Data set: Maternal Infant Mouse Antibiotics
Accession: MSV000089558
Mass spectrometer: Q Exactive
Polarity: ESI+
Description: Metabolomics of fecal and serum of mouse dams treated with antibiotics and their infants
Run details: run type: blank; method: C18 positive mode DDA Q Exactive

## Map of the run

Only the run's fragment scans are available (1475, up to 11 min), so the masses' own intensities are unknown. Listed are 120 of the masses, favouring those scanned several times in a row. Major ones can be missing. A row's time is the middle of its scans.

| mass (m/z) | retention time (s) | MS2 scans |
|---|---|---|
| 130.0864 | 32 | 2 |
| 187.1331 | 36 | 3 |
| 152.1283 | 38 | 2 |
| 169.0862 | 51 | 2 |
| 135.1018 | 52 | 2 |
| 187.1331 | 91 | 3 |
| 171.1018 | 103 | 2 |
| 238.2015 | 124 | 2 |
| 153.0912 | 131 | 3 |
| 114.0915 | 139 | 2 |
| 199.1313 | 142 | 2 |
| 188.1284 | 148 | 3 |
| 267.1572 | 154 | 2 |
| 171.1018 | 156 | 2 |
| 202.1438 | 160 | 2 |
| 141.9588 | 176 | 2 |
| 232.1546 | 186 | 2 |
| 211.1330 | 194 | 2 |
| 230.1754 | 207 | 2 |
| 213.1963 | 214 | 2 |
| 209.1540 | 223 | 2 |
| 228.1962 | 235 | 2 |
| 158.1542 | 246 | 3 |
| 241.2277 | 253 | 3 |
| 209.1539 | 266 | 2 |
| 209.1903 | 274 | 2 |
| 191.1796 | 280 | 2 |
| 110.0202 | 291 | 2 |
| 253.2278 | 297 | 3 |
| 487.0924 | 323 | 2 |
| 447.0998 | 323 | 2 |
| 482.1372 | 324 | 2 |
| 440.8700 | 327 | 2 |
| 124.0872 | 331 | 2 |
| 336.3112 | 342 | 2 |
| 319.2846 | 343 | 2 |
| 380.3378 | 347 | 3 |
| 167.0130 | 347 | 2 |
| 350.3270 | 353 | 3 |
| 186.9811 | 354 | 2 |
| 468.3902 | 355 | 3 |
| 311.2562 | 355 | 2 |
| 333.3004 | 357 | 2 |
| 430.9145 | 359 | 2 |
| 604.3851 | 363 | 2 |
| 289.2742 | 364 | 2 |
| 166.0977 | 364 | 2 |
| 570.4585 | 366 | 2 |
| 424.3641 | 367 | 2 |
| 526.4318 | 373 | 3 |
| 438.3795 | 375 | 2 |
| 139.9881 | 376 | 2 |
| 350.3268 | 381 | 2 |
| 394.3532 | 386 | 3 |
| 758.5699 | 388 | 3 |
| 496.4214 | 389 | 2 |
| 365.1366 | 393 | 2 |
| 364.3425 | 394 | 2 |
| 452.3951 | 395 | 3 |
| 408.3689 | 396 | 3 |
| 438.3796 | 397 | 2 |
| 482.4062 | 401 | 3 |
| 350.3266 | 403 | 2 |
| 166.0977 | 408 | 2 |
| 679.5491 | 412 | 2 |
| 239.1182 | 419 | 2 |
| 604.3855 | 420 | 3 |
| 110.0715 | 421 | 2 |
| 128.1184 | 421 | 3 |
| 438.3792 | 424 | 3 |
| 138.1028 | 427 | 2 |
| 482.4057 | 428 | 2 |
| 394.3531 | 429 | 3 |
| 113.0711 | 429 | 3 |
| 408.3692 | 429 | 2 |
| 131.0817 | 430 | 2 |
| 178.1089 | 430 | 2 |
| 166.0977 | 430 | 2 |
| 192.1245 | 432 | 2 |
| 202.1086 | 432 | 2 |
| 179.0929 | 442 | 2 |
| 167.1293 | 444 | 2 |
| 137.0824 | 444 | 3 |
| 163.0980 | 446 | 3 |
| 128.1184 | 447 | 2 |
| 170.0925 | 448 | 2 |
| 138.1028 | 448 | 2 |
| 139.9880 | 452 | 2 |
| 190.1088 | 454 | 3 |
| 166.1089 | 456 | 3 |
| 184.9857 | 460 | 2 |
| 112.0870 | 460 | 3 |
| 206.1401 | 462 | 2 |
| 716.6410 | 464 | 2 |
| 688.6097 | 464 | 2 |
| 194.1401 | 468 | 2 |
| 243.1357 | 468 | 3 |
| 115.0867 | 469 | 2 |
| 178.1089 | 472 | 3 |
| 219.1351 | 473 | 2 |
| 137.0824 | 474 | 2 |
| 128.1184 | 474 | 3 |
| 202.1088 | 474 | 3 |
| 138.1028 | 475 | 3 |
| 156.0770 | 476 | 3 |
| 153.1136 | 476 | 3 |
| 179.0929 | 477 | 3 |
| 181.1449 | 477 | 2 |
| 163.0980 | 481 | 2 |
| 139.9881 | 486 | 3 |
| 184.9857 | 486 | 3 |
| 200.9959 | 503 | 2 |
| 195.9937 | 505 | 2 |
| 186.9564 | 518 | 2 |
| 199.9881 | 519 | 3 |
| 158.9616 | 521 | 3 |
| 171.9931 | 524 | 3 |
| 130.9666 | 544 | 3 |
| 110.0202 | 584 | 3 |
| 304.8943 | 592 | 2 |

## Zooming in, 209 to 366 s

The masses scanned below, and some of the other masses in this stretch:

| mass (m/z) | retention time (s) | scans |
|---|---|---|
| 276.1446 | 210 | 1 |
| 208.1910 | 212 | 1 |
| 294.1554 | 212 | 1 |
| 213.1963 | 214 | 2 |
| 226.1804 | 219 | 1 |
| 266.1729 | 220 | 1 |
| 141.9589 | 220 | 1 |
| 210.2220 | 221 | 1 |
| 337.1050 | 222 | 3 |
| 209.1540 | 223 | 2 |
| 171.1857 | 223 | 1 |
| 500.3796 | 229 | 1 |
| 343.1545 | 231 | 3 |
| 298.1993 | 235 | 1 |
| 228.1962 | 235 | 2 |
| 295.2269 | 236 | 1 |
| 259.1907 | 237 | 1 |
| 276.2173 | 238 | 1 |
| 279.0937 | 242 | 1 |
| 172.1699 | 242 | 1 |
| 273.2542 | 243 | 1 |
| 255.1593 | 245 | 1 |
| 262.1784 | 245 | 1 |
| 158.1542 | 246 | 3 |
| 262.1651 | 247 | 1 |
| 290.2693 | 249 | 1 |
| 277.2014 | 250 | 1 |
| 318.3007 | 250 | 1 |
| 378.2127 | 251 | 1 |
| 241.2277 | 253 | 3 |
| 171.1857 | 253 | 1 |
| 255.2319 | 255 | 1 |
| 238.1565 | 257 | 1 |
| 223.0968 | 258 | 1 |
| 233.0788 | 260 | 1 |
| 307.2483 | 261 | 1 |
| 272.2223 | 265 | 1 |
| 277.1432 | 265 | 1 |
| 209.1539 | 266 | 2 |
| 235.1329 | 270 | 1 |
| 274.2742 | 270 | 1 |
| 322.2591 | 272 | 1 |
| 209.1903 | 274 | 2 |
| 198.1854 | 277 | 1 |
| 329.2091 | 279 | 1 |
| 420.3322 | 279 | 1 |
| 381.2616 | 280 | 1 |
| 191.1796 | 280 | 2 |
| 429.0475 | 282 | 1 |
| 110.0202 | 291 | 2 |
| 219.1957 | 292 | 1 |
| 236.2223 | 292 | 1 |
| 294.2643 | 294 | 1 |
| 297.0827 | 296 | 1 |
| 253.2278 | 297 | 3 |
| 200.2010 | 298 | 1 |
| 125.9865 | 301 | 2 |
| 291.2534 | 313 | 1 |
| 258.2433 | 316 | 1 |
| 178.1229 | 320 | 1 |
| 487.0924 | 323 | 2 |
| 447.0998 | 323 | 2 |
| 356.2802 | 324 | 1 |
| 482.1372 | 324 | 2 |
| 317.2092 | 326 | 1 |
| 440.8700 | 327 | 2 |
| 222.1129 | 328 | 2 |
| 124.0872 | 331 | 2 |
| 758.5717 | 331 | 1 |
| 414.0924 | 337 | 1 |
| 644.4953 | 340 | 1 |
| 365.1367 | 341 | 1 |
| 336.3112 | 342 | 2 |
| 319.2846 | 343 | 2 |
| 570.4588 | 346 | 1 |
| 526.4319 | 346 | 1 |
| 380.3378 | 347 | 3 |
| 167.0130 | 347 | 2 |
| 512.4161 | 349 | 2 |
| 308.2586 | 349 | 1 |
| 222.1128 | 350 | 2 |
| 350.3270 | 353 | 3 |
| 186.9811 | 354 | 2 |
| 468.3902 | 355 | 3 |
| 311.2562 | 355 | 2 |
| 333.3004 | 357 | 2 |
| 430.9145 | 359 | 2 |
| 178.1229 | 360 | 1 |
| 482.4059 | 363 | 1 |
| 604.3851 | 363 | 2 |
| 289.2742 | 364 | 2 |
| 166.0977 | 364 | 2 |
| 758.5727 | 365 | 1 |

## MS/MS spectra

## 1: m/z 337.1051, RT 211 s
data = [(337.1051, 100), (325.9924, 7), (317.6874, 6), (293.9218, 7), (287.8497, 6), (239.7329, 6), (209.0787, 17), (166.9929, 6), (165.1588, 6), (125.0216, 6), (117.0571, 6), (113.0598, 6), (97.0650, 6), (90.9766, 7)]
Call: Ion formula probably C18H18NaO5+. This scan alone may not settle the call.

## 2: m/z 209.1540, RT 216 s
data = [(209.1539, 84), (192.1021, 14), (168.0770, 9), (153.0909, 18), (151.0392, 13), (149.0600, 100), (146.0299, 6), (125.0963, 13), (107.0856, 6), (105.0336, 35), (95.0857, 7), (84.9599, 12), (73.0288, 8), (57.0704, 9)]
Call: Ion formula probably C13H21O2+.

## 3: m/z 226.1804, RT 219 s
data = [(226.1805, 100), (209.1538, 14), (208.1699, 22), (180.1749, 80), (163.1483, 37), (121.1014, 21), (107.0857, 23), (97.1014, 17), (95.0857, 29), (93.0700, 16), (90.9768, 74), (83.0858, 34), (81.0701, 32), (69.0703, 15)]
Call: Ion formula probably C13H24NO2+.
Peak assignments: 226.1805 = C13H24NO2+ (precursor) | 209.1538 = C13H21O2+ loss of NH3 | 208.1699 = C13H22NO+ loss of H2O | 180.1749 = C12H22N+ loss of CH2O2 | 163.1483 = C12H19+ loss of CH5NO2 | 121.1014 = C9H13+ loss of C4H11NO2 | 107.0857 = C8H11+ loss of C5H13NO2 | 97.1014 = C7H13+ loss of C6H11NO2 | 95.0857 = C7H11+ loss of C6H13NO2 | 93.0700 = C7H9+ loss of C6H15NO2 | 83.0858 = C6H11+ loss of C7H13NO2 | 81.0701 = C6H9+ loss of C7H15NO2 | 69.0703 = C5H9+ loss of C8H15NO2

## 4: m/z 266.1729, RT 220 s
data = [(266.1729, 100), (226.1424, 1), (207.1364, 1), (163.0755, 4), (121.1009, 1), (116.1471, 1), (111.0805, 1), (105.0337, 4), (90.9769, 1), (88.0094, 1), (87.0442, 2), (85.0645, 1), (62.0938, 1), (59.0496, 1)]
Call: By mass alone: 121.1009 C9H13+, 111.0805 C7H11O+, 87.0442 C4H7O2+, 59.0496 C3H7O+.

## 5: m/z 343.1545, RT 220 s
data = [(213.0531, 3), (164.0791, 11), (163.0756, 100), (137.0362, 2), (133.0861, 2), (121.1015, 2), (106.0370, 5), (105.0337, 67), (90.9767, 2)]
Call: [M+H]+ of C20H22O5; best candidate, uncertain: Di(propylene glycol) dibenzoate, CC(COCC(C)OC(=O)c1ccccc1)OC(=O)c1ccccc1.
Possible structures for C20H22O5 [M+H]+ (probability): Di(propylene glycol) dibenzoate, CC(COCC(C)OC(=O)c1ccccc1)OC(=O)c1ccccc1 (0.61) | 2-(2-benzoyloxypropoxy)propyl benzoate, CC(COC(=O)c1ccccc1)OCC(C)OC(=O)c1ccccc1 (0.11) | 3-(3-benzoyloxypropoxy)propyl benzoate, O=C(OCCCOCCCOC(=O)c1ccccc1)c1ccccc1 (0.10) | 2-(1-benzoyloxypropan-2-yloxy)propyl benzoate, CC(COC(=O)c1ccccc1)OC(C)COC(=O)c1ccccc1 (0.09) | other (0.09)
Peak assignments: 163.0756 = C10H11O2+ loss of C10H12O3 | 105.0337 = C7H5O+

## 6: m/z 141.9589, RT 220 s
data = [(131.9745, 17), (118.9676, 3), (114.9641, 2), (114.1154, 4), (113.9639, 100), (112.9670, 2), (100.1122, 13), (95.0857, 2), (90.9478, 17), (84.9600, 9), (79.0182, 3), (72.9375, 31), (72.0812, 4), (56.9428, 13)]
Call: Reads as inorganic or metal-containing ion.

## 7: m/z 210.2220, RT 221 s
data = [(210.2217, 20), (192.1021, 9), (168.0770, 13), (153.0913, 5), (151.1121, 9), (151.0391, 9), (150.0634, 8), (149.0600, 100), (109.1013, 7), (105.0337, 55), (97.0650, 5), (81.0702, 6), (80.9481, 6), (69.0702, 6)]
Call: Ion formula probably C14H28N+. Another ion of the same compound would help confirm this. Some main peaks are unassigned, so the spectrum may be mixed.

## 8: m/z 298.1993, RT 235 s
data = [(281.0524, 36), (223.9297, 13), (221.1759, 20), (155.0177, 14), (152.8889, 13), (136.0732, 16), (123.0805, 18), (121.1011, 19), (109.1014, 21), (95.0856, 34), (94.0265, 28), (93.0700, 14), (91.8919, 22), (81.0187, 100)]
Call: Ion formula probably C14H29NNaO4+. Another ion of the same compound would help confirm this.
Peak assignments: 221.1759 = C11H25O4+ loss of C3H4NNa | 136.0732 = C6H11NNaO+ loss of C8H18O3 | 123.0805 = C8H11O+ | 121.1011 = C9H13+ | 109.1014 = C8H13+ | 95.0856 = C7H11+ | 94.0265 = C3H5NNaO+ | 93.0700 = C7H9+

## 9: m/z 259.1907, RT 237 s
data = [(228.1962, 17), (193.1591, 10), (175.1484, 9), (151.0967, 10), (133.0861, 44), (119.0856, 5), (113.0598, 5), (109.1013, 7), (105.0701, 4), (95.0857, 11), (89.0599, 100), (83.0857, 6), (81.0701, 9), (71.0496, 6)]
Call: Ion C14H27O4+, likely [M+H]+ of C14H26O4; structure open.
Peak assignments: 193.1591 = C13H21O+ | 175.1484 = C13H19+ | 151.0967 = C6H15O4+ loss of C8H12 | 119.0856 = C9H11+ | 113.0598 = C6H9O2+ loss of C8H18O2 | 109.1013 = C8H13+ loss of C6H14O4 | 105.0701 = C8H9+ | 95.0857 = C7H11+ loss of C7H16O4 | 83.0857 = C6H11+ loss of C8H16O4 | 81.0701 = C6H9+ loss of C8H18O4 | 71.0496 = C4H7O+ loss of C10H20O3

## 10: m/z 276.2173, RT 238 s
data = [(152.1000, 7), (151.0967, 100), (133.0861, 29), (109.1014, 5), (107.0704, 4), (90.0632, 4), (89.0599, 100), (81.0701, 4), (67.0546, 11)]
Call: Elutes with scan 9, and together they fit one molecule, C14H26O4, as [M+H]+ there and [M+NH4]+ here. So this ion is probably C14H30NO4+.
Peak assignments: 151.0967 = C6H15O4+ loss of C8H15N | 109.1014 = C8H13+ | 107.0704 = C4H11O3+ loss of C10H19NO | 67.0546 = C5H7+

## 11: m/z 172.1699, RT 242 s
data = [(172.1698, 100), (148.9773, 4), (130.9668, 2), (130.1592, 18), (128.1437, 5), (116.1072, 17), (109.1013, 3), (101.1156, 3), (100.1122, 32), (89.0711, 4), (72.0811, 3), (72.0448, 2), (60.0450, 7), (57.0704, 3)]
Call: Ion C10H22NO+, likely [M+H]+ of C10H21NO; structure open.
Possible structures for C10H21NO [M+H]+ (probability): N,N-Dibutylacetamide, CCCCN(CCCC)C(C)=O (0.18) | other (0.82)
Peak assignments: 172.1698 = C10H22NO+ (precursor) | 130.1592 = C8H20N+ loss of C2H2O | 128.1437 = C8H18N+ loss of C2H4O | 116.1072 = C6H14NO+ loss of C4H8 | 109.1013 = C8H13+ | 100.1122 = C6H14N+ loss of C4H8O | 72.0811 = C4H10N+ loss of C6H12O | 72.0448 = C3H6NO+ loss of C7H16 | 60.0450 = C2H6NO+ loss of C8H16 | 57.0704 = C4H9+ loss of C6H13NO

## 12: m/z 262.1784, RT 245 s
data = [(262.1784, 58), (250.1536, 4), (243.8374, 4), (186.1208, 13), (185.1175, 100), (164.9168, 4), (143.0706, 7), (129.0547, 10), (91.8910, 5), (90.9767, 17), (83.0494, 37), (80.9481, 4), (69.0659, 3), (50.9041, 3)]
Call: The ion is C14H25NNaO2+. Another ion of the same compound would help confirm this.
Peak assignments: 262.1784 = C14H25NNaO2+ (precursor) | 83.0494 = C5H7O+ loss of C9H18NNaO

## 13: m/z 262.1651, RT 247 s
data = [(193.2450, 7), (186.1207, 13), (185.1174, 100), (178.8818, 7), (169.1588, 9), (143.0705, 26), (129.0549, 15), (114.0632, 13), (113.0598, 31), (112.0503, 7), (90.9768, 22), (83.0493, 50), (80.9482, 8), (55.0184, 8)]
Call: Ion formula probably C12H24NO5+.
Peak assignments: 185.1174 = C10H17O3+ loss of C2H7NO2 | 169.1588 = C11H21O+ loss of CH3NO4 | 143.0705 = C7H11O3+ loss of C5H13NO2 | 129.0549 = C6H9O3+ loss of C6H15NO2 | 113.0598 = C6H9O2+ loss of C6H15NO3 | 83.0493 = C5H7O+ loss of C7H17NO4 | 55.0184 = C3H3O+

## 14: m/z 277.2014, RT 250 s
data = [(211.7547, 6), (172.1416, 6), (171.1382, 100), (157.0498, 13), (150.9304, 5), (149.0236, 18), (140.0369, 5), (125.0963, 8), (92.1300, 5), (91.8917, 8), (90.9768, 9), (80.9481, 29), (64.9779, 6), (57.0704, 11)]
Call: Ion C14H29O5+, likely [M+H]+ of C14H28O5; structure open.
Possible structures for C14H28O5 [M+H]+ (probability): 2-[2-(2-hydroxyethoxy)ethoxy]ethyl octanoate, CCCCCCCC(=O)OCCOCCOCCO (0.17) | 2-[2-(2-hydroxyethoxy)ethoxy]ethyl 2-ethylhexanoate, CCCCC(CC)C(=O)OCCOCCOCCO (0.11) | 2-[2-(2-hydroxyethoxy)ethoxy]ethyl 2-propylpentanoate, CCCC(CCC)C(=O)OCCOCCOCCO (0.07) | other (0.65)
Peak assignments: 171.1382 = C10H19O2+ loss of C4H10O3 | 125.0963 = C8H13O+ | 57.0704 = C4H9+

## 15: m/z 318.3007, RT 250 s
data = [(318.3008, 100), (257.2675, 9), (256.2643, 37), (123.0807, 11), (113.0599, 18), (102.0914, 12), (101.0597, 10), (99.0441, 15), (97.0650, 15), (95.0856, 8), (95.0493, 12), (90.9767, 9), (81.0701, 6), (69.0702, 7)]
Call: The ion is C18H40NO3+.
Peak assignments: 318.3008 = C18H40NO3+ (precursor) | 256.2643 = C16H34NO+ loss of C2H6O2 | 123.0807 = C8H11O+ | 113.0599 = C6H9O2+ | 102.0914 = C5H12NO+ | 101.0597 = C5H9O2+ | 99.0441 = C5H7O2+ | 97.0650 = C6H9O+ | 95.0856 = C7H11+ | 95.0493 = C6H7O+ | 81.0701 = C6H9+ | 69.0702 = C5H9+

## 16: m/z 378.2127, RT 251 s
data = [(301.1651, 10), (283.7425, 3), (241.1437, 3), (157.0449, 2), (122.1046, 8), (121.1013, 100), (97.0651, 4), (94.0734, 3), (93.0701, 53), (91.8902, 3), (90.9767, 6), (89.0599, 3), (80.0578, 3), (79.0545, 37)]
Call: Ion C17H32NO8+, likely [M+NH4]+ of C17H28O8; structure open.
Possible structures for C17H28O8 [M+NH4]+ (probability): 4,6,8-triacetyloxynonan-2-yl acetate, CC(=O)OC(C)CC(CC(CC(C)OC(C)=O)OC(C)=O)OC(C)=O (0.21) | [5-acetyloxy-3,3-bis(2-acetyloxyethyl)pentyl] acetate, CC(=O)OCCC(CCOC(C)=O)(CCOC(C)=O)CCOC(C)=O (0.14) | [(2R,3R,4R,5S)-3,4,5-triacetyloxynonan-2-yl] acetate, CCCCC(OC(C)=O)C(OC(C)=O)C(OC(C)=O)C(C)OC(C)=O (0.06) | other (0.59)
Peak assignments: 301.1651 = C15H25O6+ loss of C2H7NO2 | 121.1013 = C9H13+ | 93.0701 = C7H9+ | 79.0545 = C6H7+

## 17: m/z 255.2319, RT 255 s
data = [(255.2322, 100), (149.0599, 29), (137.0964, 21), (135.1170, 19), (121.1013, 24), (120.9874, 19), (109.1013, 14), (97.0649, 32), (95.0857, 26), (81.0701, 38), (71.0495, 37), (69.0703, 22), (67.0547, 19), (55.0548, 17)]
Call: The ion is C16H31O2+.
Peak assignments: 255.2322 = C16H31O2+ (precursor) | 137.0964 = C9H13O+ | 135.1170 = C10H15+ | 121.1013 = C9H13+ | 109.1013 = C8H13+ loss of C8H18O2 | 97.0649 = C6H9O+ loss of C10H22O | 95.0857 = C7H11+ loss of C9H20O2 | 81.0701 = C6H9+ loss of C10H22O2 | 71.0495 = C4H7O+ loss of C12H24O | 69.0703 = C5H9+ loss of C11H22O2 | 67.0547 = C5H7+ loss of C11H24O2 | 55.0548 = C4H7+

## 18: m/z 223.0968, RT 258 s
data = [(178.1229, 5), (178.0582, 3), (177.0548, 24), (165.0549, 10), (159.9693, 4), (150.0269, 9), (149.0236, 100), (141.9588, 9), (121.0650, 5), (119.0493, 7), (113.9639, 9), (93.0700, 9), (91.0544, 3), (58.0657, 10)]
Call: [M+H]+ of C12H14O4, probably Diethyl phthalate, CCOC(=O)c1ccccc1C(=O)OCC.
Possible structures for C12H14O4 [M+H]+ (probability): Diethyl phthalate, CCOC(=O)c1ccccc1C(=O)OCC (0.89) | other (0.11)
Peak assignments: 177.0548 = C10H9O3+ loss of C2H6O | 165.0549 = C9H9O3+ loss of C3H6O | 149.0236 = C8H5O3+ loss of C4H10O | 121.0650 = C8H9O+ loss of C4H6O3 | 119.0493 = C8H7O+ loss of C4H8O3 | 93.0700 = C7H9+ loss of C5H6O4

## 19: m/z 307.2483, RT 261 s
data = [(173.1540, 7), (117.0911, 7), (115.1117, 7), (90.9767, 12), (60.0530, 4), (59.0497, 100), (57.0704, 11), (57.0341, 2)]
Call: Ion C16H35O5+, likely [M+H]+ of C16H34O5; structure open. Class: Organooxygen compounds.
Peak assignments: 173.1540 = C10H21O2+ loss of C6H14O3 | 117.0911 = C6H13O2+ loss of C10H22O3 | 115.1117 = C7H15O+ loss of C9H20O4 | 59.0497 = C3H7O+ | 57.0704 = C4H9+

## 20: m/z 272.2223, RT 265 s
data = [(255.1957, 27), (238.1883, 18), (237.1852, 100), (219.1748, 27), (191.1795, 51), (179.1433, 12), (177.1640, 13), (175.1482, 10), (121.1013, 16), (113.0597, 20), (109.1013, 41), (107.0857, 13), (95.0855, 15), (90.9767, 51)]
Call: Ion C15H30NO3+, likely [M+NH4]+ of C15H26O3; structure open.
Peak assignments: 255.1957 = C15H27O3+ loss of NH3 | 237.1852 = C15H25O2+ loss of H2O + NH3 | 219.1748 = C15H23O+ loss of 2 H2O + NH3 | 191.1795 = C14H23+ | 179.1433 = C12H19O+ | 177.1640 = C13H21+ | 175.1482 = C13H19+ | 121.1013 = C9H13+ | 113.0597 = C6H9O2+ loss of C9H21NO | 109.1013 = C8H13+ loss of C7H17NO3 | 107.0857 = C8H11+ | 95.0855 = C7H11+ loss of C8H19NO3

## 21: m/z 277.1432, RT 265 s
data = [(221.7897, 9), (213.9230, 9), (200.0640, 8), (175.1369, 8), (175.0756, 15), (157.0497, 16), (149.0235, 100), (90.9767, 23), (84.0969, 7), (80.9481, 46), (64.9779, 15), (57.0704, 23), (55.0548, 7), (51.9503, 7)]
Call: Ion formula probably C16H21O4+.
Peak assignments: 175.0756 = C11H11O2+ loss of C5H10O2 | 157.0497 = C7H9O4+ loss of C9H12 | 149.0235 = C8H5O3+ loss of C8H16O | 57.0704 = C4H9+ | 55.0548 = C4H7+

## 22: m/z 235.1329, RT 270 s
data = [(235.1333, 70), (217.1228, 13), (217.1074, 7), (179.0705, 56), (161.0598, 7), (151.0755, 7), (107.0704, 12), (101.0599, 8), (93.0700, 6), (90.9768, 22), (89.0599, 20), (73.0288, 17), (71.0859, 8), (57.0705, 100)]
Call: Ion C14H19O3+, likely [M+H]+ of C14H18O3; structure open.
Peak assignments: 235.1333 = C14H19O3+ (precursor) | 217.1228 = C14H17O2+ loss of H2O | 179.0705 = C10H11O3+ loss of C4H8 | 161.0598 = C10H9O2+ loss of C4H10O | 151.0755 = C9H11O2+ loss of C5H8O | 107.0704 = C4H11O3+ loss of C10H8 | 101.0599 = C5H9O2+ loss of C9H10O | 93.0700 = C7H9+ loss of C7H10O3 | 73.0288 = C3H5O2+ loss of C11H14O | 71.0859 = C5H11+ loss of C9H8O3 | 57.0705 = C4H9+ loss of C10H10O3

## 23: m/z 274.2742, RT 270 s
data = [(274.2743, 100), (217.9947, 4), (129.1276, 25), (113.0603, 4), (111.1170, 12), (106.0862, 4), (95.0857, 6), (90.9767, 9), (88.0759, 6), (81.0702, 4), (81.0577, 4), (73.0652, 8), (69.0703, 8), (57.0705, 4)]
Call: The ion is C16H36NO2+.
Peak assignments: 274.2743 = C16H36NO2+ (precursor) | 129.1276 = C8H17O+ loss of C8H19NO | 111.1170 = C8H15+ | 95.0857 = C7H11+ | 81.0702 = C6H9+ | 73.0652 = C4H9O+ | 69.0703 = C5H9+ | 57.0705 = C4H9+

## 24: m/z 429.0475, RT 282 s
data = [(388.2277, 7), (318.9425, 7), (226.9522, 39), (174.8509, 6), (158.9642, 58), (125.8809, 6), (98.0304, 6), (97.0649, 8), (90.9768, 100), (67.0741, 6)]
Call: Reads as inorganic or metal-containing ion.

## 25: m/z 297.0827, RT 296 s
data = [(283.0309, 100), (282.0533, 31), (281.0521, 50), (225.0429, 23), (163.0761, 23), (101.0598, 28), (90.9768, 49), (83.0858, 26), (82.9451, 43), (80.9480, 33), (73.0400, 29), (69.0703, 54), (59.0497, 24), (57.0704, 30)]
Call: By mass alone: 101.0598 C5H9O2+, 83.0858 C6H11+, 73.0400 C2H5N2O+, 69.0703 C5H9+, 59.0497 C3H7O+, 57.0704 C4H9+.

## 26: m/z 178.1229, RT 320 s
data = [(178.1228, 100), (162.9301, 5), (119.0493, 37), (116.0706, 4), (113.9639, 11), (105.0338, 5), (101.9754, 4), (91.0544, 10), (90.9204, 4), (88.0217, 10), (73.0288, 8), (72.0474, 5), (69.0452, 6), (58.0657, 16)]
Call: The ion is C11H16NO+.
Possible structures for C11H16NO [M]+ (probability): trimethyl(phenacyl)azanium, C[N+](C)(C)CC(=O)c1ccccc1 (0.26) | (2-formylphenyl)methyl-trimethylazanium, C[N+](C)(C)Cc1ccccc1C=O (0.20) | (3-formylphenyl)methyl-trimethylazanium, C[N+](C)(C)Cc1cccc(C=O)c1 (0.13) | [(E)-2-(4-hydroxyphenyl)ethenyl]-trimethylazanium, C[N+](C)(C)C=Cc1ccc(O)cc1 (0.12) | (4-formylphenyl)methyl-trimethylazanium, C[N+](C)(C)Cc1ccc(C=O)cc1 (0.05) | other (0.24)
Peak assignments: 178.1228 = C11H16NO+ (precursor) | 119.0493 = C8H7O+ loss of C3H9N | 105.0338 = C7H5O+ loss of C4H11N | 91.0544 = C7H7+ loss of C4H9NO | 58.0657 = C3H8N+ loss of C8H8O

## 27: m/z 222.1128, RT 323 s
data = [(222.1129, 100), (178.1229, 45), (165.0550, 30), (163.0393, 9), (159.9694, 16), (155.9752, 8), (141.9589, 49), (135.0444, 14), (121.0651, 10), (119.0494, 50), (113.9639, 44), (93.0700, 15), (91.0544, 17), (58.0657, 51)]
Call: The ion is C12H16NO3+.
Peak assignments: 222.1129 = C12H16NO3+ (precursor) | 178.1229 = C11H16NO+ loss of CO2 | 165.0550 = C9H9O3+ loss of C3H7N | 163.0393 = C9H7O3+ loss of C3H9N | 135.0444 = C8H7O2+ loss of C4H9NO | 121.0651 = C8H9O+ loss of C4H7NO2 | 119.0494 = C8H7O+ loss of C4H9NO2 | 93.0700 = C7H9+ loss of C5H7NO3 | 91.0544 = C7H7+ loss of C5H9NO3 | 58.0657 = C3H8N+ loss of C9H8O3

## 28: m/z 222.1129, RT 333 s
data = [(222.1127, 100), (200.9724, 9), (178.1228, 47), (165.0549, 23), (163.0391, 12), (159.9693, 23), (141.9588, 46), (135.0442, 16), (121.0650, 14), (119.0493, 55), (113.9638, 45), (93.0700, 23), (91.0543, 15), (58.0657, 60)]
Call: The ion is C12H16NO3+.
Peak assignments: 222.1127 = C12H16NO3+ (precursor) | 178.1228 = C11H16NO+ loss of CO2 | 165.0549 = C9H9O3+ loss of C3H7N | 163.0391 = C9H7O3+ loss of C3H9N | 135.0442 = C8H7O2+ loss of C4H9NO | 121.0650 = C8H9O+ loss of C4H7NO2 | 119.0493 = C8H7O+ loss of C4H9NO2 | 93.0700 = C7H9+ loss of C5H7NO3 | 91.0543 = C7H7+ loss of C5H9NO3 | 58.0657 = C3H8N+ loss of C9H8O3

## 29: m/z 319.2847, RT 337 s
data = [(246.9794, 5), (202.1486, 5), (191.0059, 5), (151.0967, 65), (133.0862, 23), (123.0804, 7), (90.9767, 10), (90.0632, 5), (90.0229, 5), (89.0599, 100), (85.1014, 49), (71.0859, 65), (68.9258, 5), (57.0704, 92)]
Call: Putatively Triethylene Glycol Monododecyl Ether (C18H38O4, [M+H]+): CCCCCCCCCCCCOCCOCCOCCO The spectrum does not place double bonds or branches.
Peak assignments: 151.0967 = C6H15O4+ loss of C12H24 | 85.1014 = C6H13+ | 71.0859 = C5H11+ | 57.0704 = C4H9+

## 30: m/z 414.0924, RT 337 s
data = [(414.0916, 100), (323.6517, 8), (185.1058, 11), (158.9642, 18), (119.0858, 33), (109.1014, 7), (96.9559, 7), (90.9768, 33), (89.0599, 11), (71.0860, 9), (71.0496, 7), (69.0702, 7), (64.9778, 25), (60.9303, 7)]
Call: By mass alone: 119.0858 C9H11+, 109.1014 C8H13+, 89.0599 C4H9O2+, 71.0860 C5H11+, 71.0496 C4H7O+, 69.0702 C5H9+.

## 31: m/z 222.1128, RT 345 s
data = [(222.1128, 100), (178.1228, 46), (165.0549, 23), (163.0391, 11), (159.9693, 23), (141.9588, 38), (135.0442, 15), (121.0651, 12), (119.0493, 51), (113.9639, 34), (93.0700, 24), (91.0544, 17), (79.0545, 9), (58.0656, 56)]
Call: The ion is C12H16NO3+.
Peak assignments: 222.1128 = C12H16NO3+ (precursor) | 178.1228 = C11H16NO+ loss of CO2 | 165.0549 = C9H9O3+ loss of C3H7N | 163.0391 = C9H7O3+ loss of C3H9N | 135.0442 = C8H7O2+ loss of C4H9NO | 121.0651 = C8H9O+ loss of C4H7NO2 | 119.0493 = C8H7O+ loss of C4H9NO2 | 93.0700 = C7H9+ loss of C5H7NO3 | 91.0544 = C7H7+ loss of C5H9NO3 | 79.0545 = C6H7+ loss of C6H9NO3 | 58.0656 = C3H8N+ loss of C9H8O3

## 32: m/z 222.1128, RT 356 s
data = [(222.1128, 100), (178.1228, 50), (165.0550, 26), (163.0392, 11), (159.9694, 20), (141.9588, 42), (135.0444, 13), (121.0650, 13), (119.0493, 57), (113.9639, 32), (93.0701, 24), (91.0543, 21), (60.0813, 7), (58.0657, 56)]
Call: The ion is C12H16NO3+.
Peak assignments: 222.1128 = C12H16NO3+ (precursor) | 178.1228 = C11H16NO+ loss of CO2 | 165.0550 = C9H9O3+ loss of C3H7N | 163.0392 = C9H7O3+ loss of C3H9N | 135.0444 = C8H7O2+ loss of C4H9NO | 121.0650 = C8H9O+ loss of C4H7NO2 | 119.0493 = C8H7O+ loss of C4H9NO2 | 93.0701 = C7H9+ loss of C5H7NO3 | 91.0543 = C7H7+ loss of C5H9NO3 | 60.0813 = C3H10N+ loss of C9H6O3 | 58.0657 = C3H8N+ loss of C9H8O3

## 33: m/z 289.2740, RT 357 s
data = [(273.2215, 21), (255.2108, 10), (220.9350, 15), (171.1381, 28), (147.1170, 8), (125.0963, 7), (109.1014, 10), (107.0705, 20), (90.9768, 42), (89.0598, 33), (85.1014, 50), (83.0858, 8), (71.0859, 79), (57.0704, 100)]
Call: Ion C17H37O3+, likely [M+H]+ of C17H36O3; structure open.
Possible structures for C17H36O3 [M+H]+ (probability): 2-(2-tridecoxyethoxy)ethanol, CCCCCCCCCCCCCOCCOCCO (0.17) | other (0.83)
Peak assignments: 125.0963 = C8H13O+ | 109.1014 = C8H13+ | 107.0705 = C4H11O3+ loss of C13H26 | 85.1014 = C6H13+ | 83.0858 = C6H11+ | 71.0859 = C5H11+ | 57.0704 = C4H9+

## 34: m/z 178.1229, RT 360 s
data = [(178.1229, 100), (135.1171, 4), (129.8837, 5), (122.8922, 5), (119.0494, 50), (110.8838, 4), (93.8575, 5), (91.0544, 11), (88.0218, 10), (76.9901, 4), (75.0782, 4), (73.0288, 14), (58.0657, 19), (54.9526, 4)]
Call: The ion is C11H16NO+.
Possible structures for C11H16NO [M]+ (probability): trimethyl(phenacyl)azanium, C[N+](C)(C)CC(=O)c1ccccc1 (0.26) | (2-formylphenyl)methyl-trimethylazanium, C[N+](C)(C)Cc1ccccc1C=O (0.20) | (3-formylphenyl)methyl-trimethylazanium, C[N+](C)(C)Cc1cccc(C=O)c1 (0.13) | [(E)-2-(4-hydroxyphenyl)ethenyl]-trimethylazanium, C[N+](C)(C)C=Cc1ccc(O)cc1 (0.12) | (4-formylphenyl)methyl-trimethylazanium, C[N+](C)(C)Cc1ccc(C=O)cc1 (0.05) | other (0.24)
Peak assignments: 178.1229 = C11H16NO+ (precursor) | 135.1171 = C10H15+ loss of HNCO | 119.0494 = C8H7O+ loss of C3H9N | 91.0544 = C7H7+ loss of C4H9NO | 58.0657 = C3H8N+ loss of C8H8O

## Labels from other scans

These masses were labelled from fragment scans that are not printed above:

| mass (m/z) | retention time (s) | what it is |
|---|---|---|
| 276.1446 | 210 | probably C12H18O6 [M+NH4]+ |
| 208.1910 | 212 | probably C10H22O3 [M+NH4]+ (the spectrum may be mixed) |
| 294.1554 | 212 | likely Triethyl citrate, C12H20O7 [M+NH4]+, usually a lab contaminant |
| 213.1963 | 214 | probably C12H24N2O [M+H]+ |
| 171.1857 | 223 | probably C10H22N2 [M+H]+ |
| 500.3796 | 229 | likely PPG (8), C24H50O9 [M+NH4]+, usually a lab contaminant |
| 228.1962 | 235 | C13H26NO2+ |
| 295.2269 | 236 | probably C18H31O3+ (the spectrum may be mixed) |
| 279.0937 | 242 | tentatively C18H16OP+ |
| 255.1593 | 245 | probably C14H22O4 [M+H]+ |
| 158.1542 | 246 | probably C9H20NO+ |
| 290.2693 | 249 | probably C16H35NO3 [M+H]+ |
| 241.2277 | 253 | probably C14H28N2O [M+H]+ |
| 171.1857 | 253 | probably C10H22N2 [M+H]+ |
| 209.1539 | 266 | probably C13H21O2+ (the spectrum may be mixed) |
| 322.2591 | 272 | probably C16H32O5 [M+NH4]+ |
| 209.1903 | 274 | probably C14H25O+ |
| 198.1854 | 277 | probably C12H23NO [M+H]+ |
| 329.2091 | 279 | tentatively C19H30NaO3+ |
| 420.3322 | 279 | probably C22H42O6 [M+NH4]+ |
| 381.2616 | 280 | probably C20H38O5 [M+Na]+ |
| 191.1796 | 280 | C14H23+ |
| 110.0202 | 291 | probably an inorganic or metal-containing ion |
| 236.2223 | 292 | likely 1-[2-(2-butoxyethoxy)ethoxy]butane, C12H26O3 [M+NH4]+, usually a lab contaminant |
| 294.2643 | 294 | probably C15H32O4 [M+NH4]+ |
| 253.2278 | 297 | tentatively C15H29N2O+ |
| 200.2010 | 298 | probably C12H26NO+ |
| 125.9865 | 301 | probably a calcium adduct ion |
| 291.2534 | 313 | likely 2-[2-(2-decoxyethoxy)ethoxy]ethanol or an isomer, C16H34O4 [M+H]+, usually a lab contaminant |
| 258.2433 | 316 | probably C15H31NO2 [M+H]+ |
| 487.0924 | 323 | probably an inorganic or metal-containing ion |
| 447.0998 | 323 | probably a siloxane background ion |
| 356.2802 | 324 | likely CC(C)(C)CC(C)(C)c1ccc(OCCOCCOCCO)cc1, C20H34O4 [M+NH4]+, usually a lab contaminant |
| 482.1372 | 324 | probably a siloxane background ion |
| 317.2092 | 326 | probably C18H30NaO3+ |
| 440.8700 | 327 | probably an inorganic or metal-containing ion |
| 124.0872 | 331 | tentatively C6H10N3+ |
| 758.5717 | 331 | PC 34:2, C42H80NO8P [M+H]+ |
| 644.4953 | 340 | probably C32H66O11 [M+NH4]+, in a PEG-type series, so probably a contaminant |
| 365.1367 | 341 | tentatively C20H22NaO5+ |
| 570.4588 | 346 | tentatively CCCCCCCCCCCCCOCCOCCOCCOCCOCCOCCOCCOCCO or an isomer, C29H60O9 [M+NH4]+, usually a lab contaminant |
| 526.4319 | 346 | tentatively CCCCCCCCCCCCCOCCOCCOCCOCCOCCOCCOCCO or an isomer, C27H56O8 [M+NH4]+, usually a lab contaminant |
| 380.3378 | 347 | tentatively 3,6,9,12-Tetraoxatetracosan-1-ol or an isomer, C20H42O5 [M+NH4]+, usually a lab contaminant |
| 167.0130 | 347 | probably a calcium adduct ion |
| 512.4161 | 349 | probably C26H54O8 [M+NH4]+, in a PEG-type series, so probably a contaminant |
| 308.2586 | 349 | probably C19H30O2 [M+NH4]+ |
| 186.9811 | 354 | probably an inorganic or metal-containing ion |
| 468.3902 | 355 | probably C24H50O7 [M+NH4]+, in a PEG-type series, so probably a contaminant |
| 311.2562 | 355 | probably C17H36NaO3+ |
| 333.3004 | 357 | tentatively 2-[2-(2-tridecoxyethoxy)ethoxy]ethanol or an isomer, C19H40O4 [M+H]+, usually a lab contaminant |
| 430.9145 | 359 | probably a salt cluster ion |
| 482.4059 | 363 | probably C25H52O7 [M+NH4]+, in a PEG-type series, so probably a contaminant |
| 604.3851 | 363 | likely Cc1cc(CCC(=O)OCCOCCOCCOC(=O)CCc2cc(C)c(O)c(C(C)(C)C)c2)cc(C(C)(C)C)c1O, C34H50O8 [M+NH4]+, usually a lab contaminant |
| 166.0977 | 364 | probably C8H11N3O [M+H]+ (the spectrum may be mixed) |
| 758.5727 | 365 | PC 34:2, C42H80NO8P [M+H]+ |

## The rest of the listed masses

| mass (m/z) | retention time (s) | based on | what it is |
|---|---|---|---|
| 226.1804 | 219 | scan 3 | tentatively C13H24NO2+ |
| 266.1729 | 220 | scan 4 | unlabelled |
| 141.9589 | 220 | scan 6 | probably an inorganic or metal-containing ion |
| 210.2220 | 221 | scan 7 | tentatively C14H28N+ (the spectrum may be mixed) |
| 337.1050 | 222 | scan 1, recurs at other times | tentatively C18H18NaO5+ (perhaps background, or a peak's tail) |
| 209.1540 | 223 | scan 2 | tentatively C13H21O2+ |
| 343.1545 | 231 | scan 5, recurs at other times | tentatively Di(propylene glycol) dibenzoate, C20H22O5 [M+H]+, usually a lab contaminant (perhaps background, or a peak's tail) |
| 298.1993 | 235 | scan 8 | tentatively C14H29NNaO4+ |
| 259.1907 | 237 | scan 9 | probably C14H26O4 [M+H]+ |
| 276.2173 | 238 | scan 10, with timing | probably [M+NH4]+ of the molecule that gives 259.1907 (C14H26O4) |
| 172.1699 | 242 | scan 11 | probably C10H21NO [M+H]+ |
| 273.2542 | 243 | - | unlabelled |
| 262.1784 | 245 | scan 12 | probably C14H25NNaO2+ |
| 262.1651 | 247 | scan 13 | tentatively C12H24NO5+ |
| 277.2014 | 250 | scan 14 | probably C14H28O5 [M+H]+ |
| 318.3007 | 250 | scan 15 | C18H40NO3+ |
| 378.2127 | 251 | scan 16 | probably C17H28O8 [M+NH4]+ |
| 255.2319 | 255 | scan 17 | C16H31O2+ |
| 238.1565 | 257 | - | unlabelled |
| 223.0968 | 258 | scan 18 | likely Diethyl phthalate, C12H14O4 [M+H]+, usually a lab contaminant |
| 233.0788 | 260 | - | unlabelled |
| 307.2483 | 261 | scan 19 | probably C16H34O5 [M+H]+ |
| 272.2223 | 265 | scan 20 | probably C15H26O3 [M+NH4]+ |
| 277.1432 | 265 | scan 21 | tentatively C16H21O4+ |
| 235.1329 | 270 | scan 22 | probably C14H18O3 [M+H]+ |
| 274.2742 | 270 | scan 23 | C16H36NO2+ |
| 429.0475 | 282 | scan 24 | probably an inorganic or metal-containing ion |
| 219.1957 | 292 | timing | probably [M+H]+ of the molecule that gives 236.2223 (likely 1-[2-(2-butoxyethoxy)ethoxy]butane), usually a lab contaminant |
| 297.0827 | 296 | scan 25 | unlabelled |
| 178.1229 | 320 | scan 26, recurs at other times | C11H16NO+ (perhaps background, or a peak's tail) |
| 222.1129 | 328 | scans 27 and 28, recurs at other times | C12H16NO3+ (perhaps background, or a peak's tail) |
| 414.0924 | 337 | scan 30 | unlabelled |
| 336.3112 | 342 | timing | probably [M+NH4]+ of the molecule that gives 319.2846 (putatively Triethylene Glycol Monododecyl Ether or an isomer), usually a lab contaminant |
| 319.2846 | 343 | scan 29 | putatively Triethylene Glycol Monododecyl Ether or an isomer, C18H38O4 [M+H]+, usually a lab contaminant |
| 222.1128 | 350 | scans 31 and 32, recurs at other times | C12H16NO3+ (perhaps background, or a peak's tail) |
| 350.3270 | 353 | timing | probably [M+NH4]+ of the molecule that gives 333.3004 (tentatively 2-[2-(2-tridecoxyethoxy)ethoxy]ethanol or an isomer), usually a lab contaminant |
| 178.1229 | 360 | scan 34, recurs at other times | C11H16NO+ (perhaps background, or a peak's tail) |
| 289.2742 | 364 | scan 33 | probably C17H36O3 [M+H]+ |

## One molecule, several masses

- At 237 s, 2 masses probably come from one molecule, C14H26O4: 259.1907 [M+H]+ and 276.2173 [M+NH4]+.
- At 292 s, 2 masses probably come from one molecule, likely 1-[2-(2-butoxyethoxy)ethoxy]butane (C12H26O3), usually a lab contaminant: 236.2223 [M+NH4]+ and 219.1957 [M+H]+.
- At 343 s, 2 masses probably come from one molecule, putatively Triethylene Glycol Monododecyl Ether or an isomer (C18H38O4), usually a lab contaminant: 319.2846 [M+H]+ and 336.3112 [M+NH4]+.
- At 357 s, 2 masses probably come from one molecule, tentatively 2-[2-(2-tridecoxyethoxy)ethoxy]ethanol or an isomer (C19H40O4), usually a lab contaminant: 333.3004 [M+H]+ and 350.3270 [M+NH4]+.